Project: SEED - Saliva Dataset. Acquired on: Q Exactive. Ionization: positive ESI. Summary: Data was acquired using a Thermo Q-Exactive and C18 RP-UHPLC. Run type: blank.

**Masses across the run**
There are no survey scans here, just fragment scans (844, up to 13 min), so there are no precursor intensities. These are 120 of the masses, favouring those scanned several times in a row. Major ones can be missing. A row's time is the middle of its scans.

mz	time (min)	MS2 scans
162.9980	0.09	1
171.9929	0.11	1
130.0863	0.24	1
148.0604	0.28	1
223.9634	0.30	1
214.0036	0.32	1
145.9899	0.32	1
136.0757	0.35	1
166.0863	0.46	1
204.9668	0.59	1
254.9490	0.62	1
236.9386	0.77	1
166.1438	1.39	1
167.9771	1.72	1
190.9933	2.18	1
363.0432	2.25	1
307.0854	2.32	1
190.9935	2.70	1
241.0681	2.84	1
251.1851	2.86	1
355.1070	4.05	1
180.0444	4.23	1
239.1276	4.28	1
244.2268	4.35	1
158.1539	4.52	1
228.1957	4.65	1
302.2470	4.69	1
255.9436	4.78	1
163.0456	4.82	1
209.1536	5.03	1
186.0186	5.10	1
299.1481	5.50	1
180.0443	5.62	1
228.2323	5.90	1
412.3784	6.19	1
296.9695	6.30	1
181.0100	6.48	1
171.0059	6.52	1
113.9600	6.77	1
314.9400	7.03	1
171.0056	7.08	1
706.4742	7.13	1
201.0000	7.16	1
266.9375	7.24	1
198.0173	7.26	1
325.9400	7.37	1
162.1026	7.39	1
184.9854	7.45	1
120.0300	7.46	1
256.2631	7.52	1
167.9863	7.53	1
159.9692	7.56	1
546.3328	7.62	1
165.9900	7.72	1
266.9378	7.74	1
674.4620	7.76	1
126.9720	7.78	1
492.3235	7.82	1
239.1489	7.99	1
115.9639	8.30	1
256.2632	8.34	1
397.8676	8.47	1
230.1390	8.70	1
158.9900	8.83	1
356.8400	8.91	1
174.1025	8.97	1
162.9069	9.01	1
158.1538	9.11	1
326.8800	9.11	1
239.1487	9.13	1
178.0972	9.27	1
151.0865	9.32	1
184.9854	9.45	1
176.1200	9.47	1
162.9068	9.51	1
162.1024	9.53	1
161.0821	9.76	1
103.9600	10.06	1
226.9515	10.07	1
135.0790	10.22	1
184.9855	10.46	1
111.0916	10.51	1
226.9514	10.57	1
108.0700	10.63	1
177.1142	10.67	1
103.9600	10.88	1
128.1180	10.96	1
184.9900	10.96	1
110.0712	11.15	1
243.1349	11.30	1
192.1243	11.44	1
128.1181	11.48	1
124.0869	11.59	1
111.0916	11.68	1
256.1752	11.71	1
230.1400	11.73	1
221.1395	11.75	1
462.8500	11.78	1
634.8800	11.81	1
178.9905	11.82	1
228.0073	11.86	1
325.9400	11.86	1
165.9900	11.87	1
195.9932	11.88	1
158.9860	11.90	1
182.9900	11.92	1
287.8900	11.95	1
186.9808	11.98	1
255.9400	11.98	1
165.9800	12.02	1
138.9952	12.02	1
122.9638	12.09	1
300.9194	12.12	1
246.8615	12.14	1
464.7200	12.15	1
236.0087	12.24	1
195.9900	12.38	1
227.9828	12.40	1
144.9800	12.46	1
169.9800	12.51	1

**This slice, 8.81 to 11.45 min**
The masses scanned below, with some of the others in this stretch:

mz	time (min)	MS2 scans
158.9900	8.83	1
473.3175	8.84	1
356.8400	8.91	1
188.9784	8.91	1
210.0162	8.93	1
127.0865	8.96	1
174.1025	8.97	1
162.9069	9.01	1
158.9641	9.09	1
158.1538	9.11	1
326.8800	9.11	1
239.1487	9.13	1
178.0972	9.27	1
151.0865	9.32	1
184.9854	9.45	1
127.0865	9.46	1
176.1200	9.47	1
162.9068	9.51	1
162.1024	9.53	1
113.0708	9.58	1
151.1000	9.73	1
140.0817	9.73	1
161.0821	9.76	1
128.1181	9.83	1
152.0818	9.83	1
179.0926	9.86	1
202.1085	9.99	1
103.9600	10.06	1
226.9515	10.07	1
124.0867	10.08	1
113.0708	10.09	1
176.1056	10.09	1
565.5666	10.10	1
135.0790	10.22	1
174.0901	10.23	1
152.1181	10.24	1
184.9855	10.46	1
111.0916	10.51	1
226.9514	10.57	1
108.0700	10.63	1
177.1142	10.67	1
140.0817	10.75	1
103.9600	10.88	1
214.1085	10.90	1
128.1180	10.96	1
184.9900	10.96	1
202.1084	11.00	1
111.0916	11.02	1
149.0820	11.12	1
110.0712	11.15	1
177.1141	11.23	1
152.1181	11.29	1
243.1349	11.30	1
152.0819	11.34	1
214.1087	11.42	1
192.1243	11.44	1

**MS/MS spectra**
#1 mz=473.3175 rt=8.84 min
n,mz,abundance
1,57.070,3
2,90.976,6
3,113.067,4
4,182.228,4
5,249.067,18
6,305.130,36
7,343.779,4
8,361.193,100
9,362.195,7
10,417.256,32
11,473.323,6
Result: C29H46O3P+; most likely C29H45O3P as [M+H]+. No structure assigned. Estimated probability 0.92. Likely class: Benzene and substituted derivatives.
Structure candidates for C29H45O3P [M+H]+, most likely first: CC(C)(C)c1ccc(OP(C)(=O)Oc2ccc(C(C)(C)C)cc2C(C)(C)C)c(C(C)(C)C)c1 (25%); bis(2,4-ditert-butylphenyl) methyl phosphite, COP(Oc1ccc(C(C)(C)C)cc1C(C)(C)C)Oc1ccc(C(C)(C)C)cc1C(C)(C)C (14%); Cc1cc(C(C)(C)C)c(OP(O)Oc2ccc(C(C)(C)C)cc2C(C)(C)C)c(C(C)(C)C)c1 (11%); not listed (50%)

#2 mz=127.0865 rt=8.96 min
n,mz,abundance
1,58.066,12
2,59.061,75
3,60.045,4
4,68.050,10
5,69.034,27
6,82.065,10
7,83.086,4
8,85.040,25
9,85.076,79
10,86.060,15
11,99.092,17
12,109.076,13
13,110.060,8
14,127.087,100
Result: C6H11N2O+; most likely C6H10N2O as [M+H]+. No structure assigned. Estimated probability 0.92.
Structure candidates for C6H10N2O [M+H]+, most likely first: 2,4-dimethyl-4,5-dihydro-1H-pyrimidin-6-one, CC1=NC(C)CC(=O)N1 (45%); 2-methyl-1,4,5,6-tetrahydro-1,3-diazepin-7-one, CC1=NCCCC(=O)N1 (6%); not listed (49%)

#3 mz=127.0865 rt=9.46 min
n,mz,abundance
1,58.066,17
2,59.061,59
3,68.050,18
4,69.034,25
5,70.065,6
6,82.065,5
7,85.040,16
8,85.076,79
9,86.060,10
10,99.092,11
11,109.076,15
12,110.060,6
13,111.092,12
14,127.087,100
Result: C6H11N2O+; most likely C6H10N2O as [M+H]+. No structure assigned. Estimated probability 0.91.
Structure candidates for C6H10N2O [M+H]+, most likely first: 2,4-dimethyl-4,5-dihydro-1H-pyrimidin-6-one, CC1=NC(C)CC(=O)N1 (45%); 2-methyl-1,4,5,6-tetrahydro-1,3-diazepin-7-one, CC1=NCCCC(=O)N1 (6%); not listed (49%)

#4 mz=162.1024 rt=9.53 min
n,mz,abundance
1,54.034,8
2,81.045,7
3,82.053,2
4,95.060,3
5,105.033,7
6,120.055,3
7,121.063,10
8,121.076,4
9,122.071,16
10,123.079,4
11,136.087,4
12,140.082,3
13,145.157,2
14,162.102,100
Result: Composition C9H12N3+; not identified further. Estimated probability 0.97.

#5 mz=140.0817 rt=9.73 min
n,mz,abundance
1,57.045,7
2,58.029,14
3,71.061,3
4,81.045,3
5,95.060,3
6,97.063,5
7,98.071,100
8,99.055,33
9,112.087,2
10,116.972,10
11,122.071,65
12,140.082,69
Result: Composition C6H10N3O+; not identified further. Estimated probability 1.00. Likely class: Organonitrogen compounds.

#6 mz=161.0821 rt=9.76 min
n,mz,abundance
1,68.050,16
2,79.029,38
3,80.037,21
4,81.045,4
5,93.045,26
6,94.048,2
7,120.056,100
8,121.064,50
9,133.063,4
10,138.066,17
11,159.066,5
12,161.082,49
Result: Composition C8H9N4+; not identified further. Estimated probability 1.00.

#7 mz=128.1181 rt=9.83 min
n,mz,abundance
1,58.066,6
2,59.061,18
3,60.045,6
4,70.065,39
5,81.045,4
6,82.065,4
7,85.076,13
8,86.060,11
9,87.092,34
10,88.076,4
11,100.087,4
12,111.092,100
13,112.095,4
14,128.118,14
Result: Composition C6H14N3+; not identified further. Estimated probability 1.00.

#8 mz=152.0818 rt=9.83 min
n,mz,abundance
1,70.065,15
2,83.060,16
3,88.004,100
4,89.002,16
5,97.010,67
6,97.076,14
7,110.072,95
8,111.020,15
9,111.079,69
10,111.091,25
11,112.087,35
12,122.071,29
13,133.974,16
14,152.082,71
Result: Composition C7H10N3O+; not identified further. Estimated probability 0.98.

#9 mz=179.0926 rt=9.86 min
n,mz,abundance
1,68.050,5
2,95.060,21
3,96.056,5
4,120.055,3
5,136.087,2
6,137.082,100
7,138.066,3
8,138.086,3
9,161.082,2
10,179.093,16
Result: C8H11N4O+; most likely C8H10N4O as [M+H]+. No structure assigned. Estimated probability 0.90.

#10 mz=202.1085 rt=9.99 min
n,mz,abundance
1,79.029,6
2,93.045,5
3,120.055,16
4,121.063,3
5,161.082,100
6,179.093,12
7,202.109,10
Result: Composition C10H12N5+; not identified further. Estimated probability 1.00.

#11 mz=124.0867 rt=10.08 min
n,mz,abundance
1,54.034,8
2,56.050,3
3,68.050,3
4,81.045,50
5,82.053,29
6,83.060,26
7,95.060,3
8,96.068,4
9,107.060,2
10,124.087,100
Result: Composition C6H10N3+; not identified further. Estimated probability 1.00.

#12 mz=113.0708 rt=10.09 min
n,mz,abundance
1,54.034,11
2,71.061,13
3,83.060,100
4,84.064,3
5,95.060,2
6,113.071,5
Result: C5H9N2O+; most likely C5H8N2O as [M+H]+. No structure assigned. Estimated probability 0.91.

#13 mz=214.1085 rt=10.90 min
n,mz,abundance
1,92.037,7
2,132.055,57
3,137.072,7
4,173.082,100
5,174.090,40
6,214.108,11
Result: Composition C11H12N5+; not identified further. Estimated probability 1.00.

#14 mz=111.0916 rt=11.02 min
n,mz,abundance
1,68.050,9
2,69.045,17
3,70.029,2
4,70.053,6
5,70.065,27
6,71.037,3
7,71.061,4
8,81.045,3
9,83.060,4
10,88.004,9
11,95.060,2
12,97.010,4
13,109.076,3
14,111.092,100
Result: Composition C6H11N2+; not identified further. Estimated probability 1.00.

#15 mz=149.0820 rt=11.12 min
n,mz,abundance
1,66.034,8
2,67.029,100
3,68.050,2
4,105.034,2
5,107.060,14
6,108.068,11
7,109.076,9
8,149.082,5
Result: C7H9N4+; most likely C7H8N4 as [M+H]+. No structure assigned. Estimated probability 0.95.
Structure candidates for C7H8N4 [M+H]+, most likely first: (2,6-dimethylpyrimidin-4-yl)cyanamide, Cc1cc(NC#N)nc(C)n1 (39%); (4,6-Dimethylpyrimidin-2-yl)cyanamide, Cc1cc(C)nc(NC#N)n1 (28%); 5,7-dimethyl-[1,2,4]triazolo[1,5-a]pyrimidine, Cc1cc(C)n2ncnc2n1 (6%); not listed (27%)

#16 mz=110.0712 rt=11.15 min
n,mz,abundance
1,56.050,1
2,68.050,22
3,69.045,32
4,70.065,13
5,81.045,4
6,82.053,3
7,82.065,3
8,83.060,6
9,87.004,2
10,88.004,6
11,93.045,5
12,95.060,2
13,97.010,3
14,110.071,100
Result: Composition C5H8N3+; not identified further. Estimated probability 1.00.

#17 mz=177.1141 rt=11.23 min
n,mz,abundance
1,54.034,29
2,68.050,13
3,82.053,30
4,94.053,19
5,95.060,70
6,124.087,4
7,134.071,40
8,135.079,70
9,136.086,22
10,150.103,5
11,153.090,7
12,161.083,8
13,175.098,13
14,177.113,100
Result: Composition C9H13N4+; not identified further. Estimated probability 0.91.

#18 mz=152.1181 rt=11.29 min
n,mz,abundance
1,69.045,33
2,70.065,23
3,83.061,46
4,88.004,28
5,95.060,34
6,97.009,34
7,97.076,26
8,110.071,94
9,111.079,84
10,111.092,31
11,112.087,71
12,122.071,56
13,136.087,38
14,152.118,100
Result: Composition C8H14N3+; not identified further. Estimated probability 0.99.

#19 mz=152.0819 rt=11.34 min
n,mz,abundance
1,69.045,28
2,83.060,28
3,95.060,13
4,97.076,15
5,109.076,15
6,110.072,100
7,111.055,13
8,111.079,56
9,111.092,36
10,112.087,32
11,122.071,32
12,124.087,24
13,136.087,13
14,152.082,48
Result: Composition C7H10N3O+; not identified further. Estimated probability 0.98.

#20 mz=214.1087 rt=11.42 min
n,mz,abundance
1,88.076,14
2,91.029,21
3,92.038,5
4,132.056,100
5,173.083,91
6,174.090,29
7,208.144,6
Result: Composition C11H12N5+; not identified further. Estimated probability 1.00.

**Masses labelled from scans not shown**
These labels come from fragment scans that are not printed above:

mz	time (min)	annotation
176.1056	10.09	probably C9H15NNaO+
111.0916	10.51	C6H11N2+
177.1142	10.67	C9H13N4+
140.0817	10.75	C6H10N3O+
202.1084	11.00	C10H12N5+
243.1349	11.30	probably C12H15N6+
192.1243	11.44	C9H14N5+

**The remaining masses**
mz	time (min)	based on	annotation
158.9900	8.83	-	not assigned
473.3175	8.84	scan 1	probably C29H45O3P [M+H]+
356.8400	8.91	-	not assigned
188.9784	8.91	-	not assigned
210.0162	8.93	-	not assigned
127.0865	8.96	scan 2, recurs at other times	probably C6H10N2O [M+H]+ (perhaps background, or a peak's tail)
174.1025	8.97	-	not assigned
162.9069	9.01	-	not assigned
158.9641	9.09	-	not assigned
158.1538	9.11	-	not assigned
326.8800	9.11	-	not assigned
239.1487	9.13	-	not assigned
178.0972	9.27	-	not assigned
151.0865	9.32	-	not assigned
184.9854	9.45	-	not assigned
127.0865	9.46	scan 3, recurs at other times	probably C6H10N2O [M+H]+ (perhaps background, or a peak's tail)
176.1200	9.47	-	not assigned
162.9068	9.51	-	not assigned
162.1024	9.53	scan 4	C9H12N3+
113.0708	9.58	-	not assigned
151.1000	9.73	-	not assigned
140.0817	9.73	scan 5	C6H10N3O+
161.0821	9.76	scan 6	C8H9N4+
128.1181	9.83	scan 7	C6H14N3+
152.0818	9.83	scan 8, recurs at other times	C7H10N3O+ (perhaps background, or a peak's tail)
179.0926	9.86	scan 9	probably C8H10N4O [M+H]+
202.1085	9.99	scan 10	C10H12N5+
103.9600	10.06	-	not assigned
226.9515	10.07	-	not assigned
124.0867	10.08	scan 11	C6H10N3+
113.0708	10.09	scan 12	probably C5H8N2O [M+H]+
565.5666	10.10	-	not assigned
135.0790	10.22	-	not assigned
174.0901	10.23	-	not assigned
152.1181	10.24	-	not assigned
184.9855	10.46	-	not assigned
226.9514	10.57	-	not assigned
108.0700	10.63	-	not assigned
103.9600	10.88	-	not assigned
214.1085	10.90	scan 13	C11H12N5+
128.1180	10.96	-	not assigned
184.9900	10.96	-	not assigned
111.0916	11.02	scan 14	C6H11N2+
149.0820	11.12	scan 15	probably C7H8N4 [M+H]+
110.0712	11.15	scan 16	C5H8N3+
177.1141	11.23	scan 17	C9H13N4+
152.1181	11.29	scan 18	C8H14N3+
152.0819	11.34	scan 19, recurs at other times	C7H10N3O+ (perhaps background, or a peak's tail)
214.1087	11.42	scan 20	C11H12N5+